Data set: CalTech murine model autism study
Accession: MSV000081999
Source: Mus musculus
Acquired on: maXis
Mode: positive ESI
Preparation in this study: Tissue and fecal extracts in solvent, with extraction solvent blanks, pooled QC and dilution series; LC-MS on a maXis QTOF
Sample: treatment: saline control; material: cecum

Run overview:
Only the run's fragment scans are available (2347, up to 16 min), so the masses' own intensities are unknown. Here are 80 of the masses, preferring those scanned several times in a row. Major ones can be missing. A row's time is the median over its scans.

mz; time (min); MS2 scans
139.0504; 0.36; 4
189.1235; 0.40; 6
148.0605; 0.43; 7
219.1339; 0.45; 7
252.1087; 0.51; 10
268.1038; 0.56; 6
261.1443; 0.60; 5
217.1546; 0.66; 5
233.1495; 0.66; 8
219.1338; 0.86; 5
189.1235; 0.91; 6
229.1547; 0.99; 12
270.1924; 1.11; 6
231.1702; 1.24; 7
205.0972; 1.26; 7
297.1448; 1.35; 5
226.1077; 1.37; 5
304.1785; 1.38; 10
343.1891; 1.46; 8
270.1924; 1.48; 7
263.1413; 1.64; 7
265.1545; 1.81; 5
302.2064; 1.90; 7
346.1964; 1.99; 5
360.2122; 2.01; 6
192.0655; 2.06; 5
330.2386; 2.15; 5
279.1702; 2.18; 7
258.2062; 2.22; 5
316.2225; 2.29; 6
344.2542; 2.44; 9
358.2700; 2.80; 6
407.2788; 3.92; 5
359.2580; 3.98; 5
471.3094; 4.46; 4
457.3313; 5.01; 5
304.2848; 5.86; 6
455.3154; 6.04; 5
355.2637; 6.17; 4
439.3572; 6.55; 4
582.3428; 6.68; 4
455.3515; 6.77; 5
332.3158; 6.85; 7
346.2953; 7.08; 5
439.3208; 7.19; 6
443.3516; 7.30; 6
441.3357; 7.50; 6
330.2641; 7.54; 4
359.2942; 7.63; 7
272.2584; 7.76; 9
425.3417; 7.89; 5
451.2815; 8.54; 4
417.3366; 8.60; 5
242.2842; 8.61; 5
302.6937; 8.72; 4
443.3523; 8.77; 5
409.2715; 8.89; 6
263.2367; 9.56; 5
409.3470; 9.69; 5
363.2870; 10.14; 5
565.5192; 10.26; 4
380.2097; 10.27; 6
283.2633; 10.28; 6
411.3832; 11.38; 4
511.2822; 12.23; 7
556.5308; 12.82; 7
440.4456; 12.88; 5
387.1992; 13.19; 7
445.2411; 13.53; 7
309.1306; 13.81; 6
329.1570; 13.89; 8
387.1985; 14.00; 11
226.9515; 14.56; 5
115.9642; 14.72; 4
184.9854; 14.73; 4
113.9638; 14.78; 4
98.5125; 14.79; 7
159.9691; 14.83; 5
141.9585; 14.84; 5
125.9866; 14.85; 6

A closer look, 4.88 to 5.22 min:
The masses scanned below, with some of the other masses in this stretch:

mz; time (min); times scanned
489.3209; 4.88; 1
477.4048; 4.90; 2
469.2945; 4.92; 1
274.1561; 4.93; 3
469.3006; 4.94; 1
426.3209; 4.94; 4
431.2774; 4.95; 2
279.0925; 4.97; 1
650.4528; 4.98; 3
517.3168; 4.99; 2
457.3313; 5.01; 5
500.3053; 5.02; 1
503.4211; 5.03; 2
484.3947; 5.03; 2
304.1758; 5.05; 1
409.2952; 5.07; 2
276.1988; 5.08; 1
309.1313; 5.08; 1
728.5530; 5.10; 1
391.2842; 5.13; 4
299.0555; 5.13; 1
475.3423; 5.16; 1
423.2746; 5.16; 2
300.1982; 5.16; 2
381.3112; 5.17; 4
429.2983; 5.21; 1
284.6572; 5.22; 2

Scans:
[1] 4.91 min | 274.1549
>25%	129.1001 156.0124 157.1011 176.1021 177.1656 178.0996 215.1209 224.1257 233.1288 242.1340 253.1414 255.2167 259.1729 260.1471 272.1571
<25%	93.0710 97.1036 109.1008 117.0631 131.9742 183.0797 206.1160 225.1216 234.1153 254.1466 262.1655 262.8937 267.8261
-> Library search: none. No formula scored well. Small ions: 157.1011 C12H13+, 109.1008 C8H13+.

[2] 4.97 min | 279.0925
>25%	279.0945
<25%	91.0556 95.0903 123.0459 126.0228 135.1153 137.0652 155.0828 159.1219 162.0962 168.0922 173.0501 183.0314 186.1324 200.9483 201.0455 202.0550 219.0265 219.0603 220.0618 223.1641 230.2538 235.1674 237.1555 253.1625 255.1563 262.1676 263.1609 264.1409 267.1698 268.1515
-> Tentatively Triphenylphosphine oxide, O=P(c1ccccc1)(c1ccccc1)c1ccccc1 (C18H15OP, [M+H]+).

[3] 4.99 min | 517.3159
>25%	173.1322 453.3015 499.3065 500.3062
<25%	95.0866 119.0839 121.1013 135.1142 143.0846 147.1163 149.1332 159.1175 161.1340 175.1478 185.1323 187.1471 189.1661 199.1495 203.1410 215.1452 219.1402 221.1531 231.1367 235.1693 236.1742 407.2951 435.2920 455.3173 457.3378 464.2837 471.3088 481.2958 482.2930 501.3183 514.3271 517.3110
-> Ion C30H45O7+, likely [M+H]+ of C30H44O7; structure open. (p = 0.94).
Fragment ions: 517.3110 = precursor; 499.3065 = C30H43O6+; 481.2958 = C30H41O5+; 471.3088 = C29H43O5+; 453.3015 = C29H41O4+; 407.2951 = C28H39O2+; 235.1693 = C15H23O2+; 221.1531 = C14H21O2+; 187.1471 = C14H19+; 185.1323 = C14H17+; 175.1478 = C13H19+; 173.1322 = C13H17+; 159.1175 = C12H15+; 149.1332 = C11H17+; 147.1163 = C11H15+; 143.0846 = C11H11+; 121.1013 = C9H13+

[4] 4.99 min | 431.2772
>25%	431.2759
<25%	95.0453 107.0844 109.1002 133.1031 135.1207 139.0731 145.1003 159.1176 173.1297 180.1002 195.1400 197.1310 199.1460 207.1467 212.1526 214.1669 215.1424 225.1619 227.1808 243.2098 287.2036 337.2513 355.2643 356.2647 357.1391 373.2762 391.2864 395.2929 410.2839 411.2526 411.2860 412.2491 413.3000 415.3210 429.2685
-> The ion is C24H40NaO5+.

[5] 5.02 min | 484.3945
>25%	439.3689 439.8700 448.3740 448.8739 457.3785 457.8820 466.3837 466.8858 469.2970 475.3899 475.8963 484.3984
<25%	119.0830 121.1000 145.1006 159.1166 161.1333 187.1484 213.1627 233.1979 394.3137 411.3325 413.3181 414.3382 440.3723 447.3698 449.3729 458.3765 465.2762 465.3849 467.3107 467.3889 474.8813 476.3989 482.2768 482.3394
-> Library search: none. No formula scored well. Losses from the precursor: H2O to 466.3837, 2 H2O to 448.3740. Small ions: 159.1166 C12H15+, 145.1006 C11H13+.

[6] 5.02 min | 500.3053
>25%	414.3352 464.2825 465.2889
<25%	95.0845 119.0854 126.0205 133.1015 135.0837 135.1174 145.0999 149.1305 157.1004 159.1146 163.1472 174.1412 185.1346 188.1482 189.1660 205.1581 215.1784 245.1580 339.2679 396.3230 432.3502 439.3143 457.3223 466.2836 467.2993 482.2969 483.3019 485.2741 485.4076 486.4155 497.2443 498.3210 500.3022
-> [M+H]+ of C26H45NO6S; a weak lead is Taurodeoxycholic acid, CC(CCC(=O)NCCS(=O)(=O)O)C1CCC2C3CCC4CC(O)CCC4(C)C3CC(O)C12C or something close to it. (p = 0.56). Class: Steroids and steroid derivatives.
Fragment ions: 500.3022 = precursor; 465.2889 = C26H43NO4S+•; 464.2825 = C26H42NO4S+; 339.2679 = C24H35O+; 215.1784 = C16H23+; 205.1581 = C14H21O+; 163.1472 = C12H19+; 157.1004 = C12H13+; 135.1174 = C10H15+; 135.0837 = C6H15OS+; 133.1015 = C10H13+; 119.0854 = C9H11+
Candidates for C26H45NO6S [M+H]+, with the chance of each: Taurodeoxycholic acid, CC(CCC(=O)NCCS(=O)(=O)O)C1CCC2C3CCC4CC(O)CCC4(C)C3CC(O)C12C: 26%; CC(CCC(=O)NCCS(=O)(=O)O)C1CCC2C1C(C)CC1C2C(O)CC2CC(O)CCC21C: 5%; Taurochenodeoxycholic acid, CC(CCC(=O)NCCS(=O)(=O)O)C1CCC2C3C(O)CC4CC(O)CCC4(C)C3CCC12C: 3%; something else: 66%

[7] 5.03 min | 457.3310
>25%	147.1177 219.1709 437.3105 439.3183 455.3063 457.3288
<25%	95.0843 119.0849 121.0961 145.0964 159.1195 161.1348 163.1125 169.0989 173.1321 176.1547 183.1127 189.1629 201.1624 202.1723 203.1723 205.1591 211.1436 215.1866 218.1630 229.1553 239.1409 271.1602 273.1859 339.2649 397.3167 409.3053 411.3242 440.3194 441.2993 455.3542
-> The ion is C29H45O4+.

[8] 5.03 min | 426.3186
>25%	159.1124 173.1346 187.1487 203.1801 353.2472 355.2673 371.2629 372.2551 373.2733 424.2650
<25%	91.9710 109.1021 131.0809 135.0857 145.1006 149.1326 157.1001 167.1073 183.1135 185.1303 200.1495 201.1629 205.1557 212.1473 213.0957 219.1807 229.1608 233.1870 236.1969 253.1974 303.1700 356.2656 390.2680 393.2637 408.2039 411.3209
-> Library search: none. No formula scored well. Small ions: 159.1124 C7H15N2O2+, 149.1326 C11H17+, 145.1006 C11H13+, 131.0809 C5H11N2O2+.

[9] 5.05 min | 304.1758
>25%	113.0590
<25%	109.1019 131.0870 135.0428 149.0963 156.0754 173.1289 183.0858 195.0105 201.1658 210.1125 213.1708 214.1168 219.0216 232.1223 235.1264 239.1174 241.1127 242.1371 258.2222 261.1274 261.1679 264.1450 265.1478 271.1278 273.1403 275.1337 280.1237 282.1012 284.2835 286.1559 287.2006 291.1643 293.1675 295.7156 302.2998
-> Ion C14H26NO6+, likely [M+NH4]+ of C14H22O6; structure open. A better scan would help confirm this. (p = 0.87).
Fragment ions: 264.1450 = C11H22NO6+; 210.1125 = C11H16NO3+; 183.0858 = C6H15O6+; 149.0963 = C10H13O+; 113.0590 = C6H9O2+; 109.1019 = C8H13+
Candidates for C14H22O6 [M+NH4]+, with the chance of each: C=C(C)C(=O)OCCOCCOCCOC(=O)C(=C)C: 40%; CC=CC(=O)OCCOCCOCCOC(=O)C=CC: 3%; something else: 57%

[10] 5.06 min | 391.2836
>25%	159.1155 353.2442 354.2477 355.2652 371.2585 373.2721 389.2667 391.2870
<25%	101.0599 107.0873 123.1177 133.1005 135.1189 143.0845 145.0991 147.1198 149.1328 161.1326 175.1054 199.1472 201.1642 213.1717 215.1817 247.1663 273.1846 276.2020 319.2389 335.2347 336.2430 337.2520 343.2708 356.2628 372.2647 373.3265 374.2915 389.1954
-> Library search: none. No formula scored well. Losses from the precursor: 3 H2O to 337.2520. Small ions: 161.1326 C12H17+, 149.1328 C11H17+, 101.0599 C5H9O2+.

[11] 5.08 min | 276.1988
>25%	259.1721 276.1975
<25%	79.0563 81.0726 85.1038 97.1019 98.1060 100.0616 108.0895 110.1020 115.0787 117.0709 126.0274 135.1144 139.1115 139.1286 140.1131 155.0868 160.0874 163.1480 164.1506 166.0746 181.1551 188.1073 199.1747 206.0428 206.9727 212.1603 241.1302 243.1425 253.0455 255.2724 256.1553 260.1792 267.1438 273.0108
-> Ion formula probably C14H30NO2S+. (p = 0.57).
Fragment ions: 276.1975 = precursor; 259.1721 = C14H27O2S+; 163.1480 = C12H19+; 139.1115 = C9H15O+; 97.1019 = C7H13+

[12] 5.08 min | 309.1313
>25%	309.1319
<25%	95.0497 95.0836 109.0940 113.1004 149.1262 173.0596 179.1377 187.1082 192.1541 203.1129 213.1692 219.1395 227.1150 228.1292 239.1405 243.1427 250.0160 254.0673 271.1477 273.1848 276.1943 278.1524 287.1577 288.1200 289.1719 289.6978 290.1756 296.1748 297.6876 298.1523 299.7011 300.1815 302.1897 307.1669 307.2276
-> Elutes with scan 9, and the two masses fit one molecule, C14H22O6, as [M+NH4]+ there and [M+Na]+ here. That would make the ion C14H22NaO6+.

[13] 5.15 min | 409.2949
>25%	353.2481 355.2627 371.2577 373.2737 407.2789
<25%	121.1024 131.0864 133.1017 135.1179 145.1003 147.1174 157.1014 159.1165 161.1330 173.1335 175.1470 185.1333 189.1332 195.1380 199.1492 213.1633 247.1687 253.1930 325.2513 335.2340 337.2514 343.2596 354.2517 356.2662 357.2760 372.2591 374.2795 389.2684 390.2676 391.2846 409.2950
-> [M+H]+ of C24H40O5; probably Muricholic acid, CC(CCC(=O)O)C1CCC2C3C(O)C(O)C4CC(O)CCC4(C)C3CCC12C or a near isomer. (p = 0.80). Class: Steroids and steroid derivatives.
Fragment ions: 409.2950 = precursor; 391.2846 = C24H39O4+; 373.2737 = C24H37O3+; 355.2627 = C24H35O2+; 337.2514 = C24H33O+; 325.2513 = C23H33O+; 213.1633 = C16H21+; 195.1380 = C12H19O2+; 161.1330 = C12H17+; 159.1165 = C12H15+; 157.1014 = C12H13+; 147.1174 = C11H15+; 145.1003 = C11H13+; 133.1017 = C10H13+; 131.0864 = C10H11+
Candidates for C24H40O5 [M+H]+, with the chance of each: Muricholic acid, CC(CCC(=O)O)C1CCC2C3C(O)C(O)C4CC(O)CCC4(C)C3CCC12C: 18%; 3alpha,11beta,12beta-Trihydroxy-5beta-cholan-24-oic Acid, CC(CCC(=O)O)C1CCC2C3CCC4CC(O)CCC4(C)C3C(O)C(O)C12C: 4%; 3beta,5alpha,6beta-Trihydroxycholan-24-oic Acid, CC(CCC(=O)O)C1CCC2C3CC(O)C4(O)CC(O)CCC4(C)C3CCC12C: 3%; something else: 75%

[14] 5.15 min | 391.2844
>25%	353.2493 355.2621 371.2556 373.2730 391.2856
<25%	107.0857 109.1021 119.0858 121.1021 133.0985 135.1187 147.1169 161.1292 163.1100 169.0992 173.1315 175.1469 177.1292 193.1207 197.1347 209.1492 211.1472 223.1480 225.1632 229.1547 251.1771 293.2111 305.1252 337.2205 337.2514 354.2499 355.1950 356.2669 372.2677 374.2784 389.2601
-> Comes out with scan 13, and together they fit one molecule, C24H40O5, as [M+H]+ there and [M+H-H2O]+ here. That would make the ion C24H39O4+.
Fragment ions: 391.2856 = precursor; 373.2730 = C24H37O3+; 355.2621 = C24H35O2+; 337.2514 = C24H33O+; 293.2111 = C18H29O3+; 211.1472 = C16H19+; 173.1315 = C13H17+; 147.1169 = C11H15+; 121.1021 = C9H13+; 119.0858 = C9H11+; 109.1021 = C8H13+; 107.0857 = C8H11+

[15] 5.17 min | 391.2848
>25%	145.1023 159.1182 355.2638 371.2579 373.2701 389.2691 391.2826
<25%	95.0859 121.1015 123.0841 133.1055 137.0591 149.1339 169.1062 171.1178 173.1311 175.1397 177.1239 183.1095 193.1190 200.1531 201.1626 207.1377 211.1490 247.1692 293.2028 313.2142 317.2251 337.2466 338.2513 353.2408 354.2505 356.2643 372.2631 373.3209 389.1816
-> Comes out with scan 13, and the two masses fit one molecule, C24H40O5, as [M+H]+ there and [M+H-H2O]+ here. The ion is then C24H39O4+.

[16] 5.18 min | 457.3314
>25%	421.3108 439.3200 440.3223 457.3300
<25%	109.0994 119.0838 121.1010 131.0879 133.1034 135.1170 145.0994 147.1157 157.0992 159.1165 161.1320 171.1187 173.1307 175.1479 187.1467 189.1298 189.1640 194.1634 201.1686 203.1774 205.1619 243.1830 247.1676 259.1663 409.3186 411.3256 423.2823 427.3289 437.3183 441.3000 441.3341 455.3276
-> The ion is C29H45O4+. A better scan would help confirm this.

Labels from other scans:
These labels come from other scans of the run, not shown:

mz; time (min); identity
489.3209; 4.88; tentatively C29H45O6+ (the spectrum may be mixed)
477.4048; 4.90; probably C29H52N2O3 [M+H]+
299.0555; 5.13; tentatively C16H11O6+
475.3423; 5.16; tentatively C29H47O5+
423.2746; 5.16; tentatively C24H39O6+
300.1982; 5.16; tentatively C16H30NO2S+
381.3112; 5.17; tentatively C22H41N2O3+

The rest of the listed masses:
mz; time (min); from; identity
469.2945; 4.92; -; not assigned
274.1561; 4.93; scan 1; not assigned
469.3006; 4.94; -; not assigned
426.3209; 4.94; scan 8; not assigned
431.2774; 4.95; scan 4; probably C24H40NaO5+
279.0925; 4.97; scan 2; tentatively Triphenylphosphine oxide, C18H15OP [M+H]+, usually a lab contaminant
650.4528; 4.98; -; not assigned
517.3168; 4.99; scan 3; probably C30H44O7 [M+H]+
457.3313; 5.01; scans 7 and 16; probably C29H45O4+
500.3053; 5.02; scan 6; tentatively Taurodeoxycholic acid or an isomer, C26H45NO6S [M+H]+
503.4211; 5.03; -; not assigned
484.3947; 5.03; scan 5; not assigned
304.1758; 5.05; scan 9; probably C14H22O6 [M+NH4]+
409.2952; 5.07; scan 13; likely Muricholic acid or an isomer, C24H40O5 [M+H]+
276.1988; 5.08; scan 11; tentatively C14H30NO2S+
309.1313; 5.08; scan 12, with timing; probably [M+Na]+ of the molecule that gives 304.1758 (C14H22O6)
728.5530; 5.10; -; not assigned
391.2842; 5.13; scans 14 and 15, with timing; probably [M+H-H2O]+ of the molecule that gives 409.2952 (likely Muricholic acid or an isomer)
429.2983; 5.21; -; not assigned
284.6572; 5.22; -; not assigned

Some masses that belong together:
- At 5.05 min, 2 masses probably come from one molecule, C14H22O6: 304.1758 [M+NH4]+ and 309.1313 [M+Na]+.
- At 5.07 min, 2 masses probably come from one molecule, likely Muricholic acid or an isomer (C24H40O5): 409.2952 [M+H]+ and 391.2842 [M+H-H2O]+.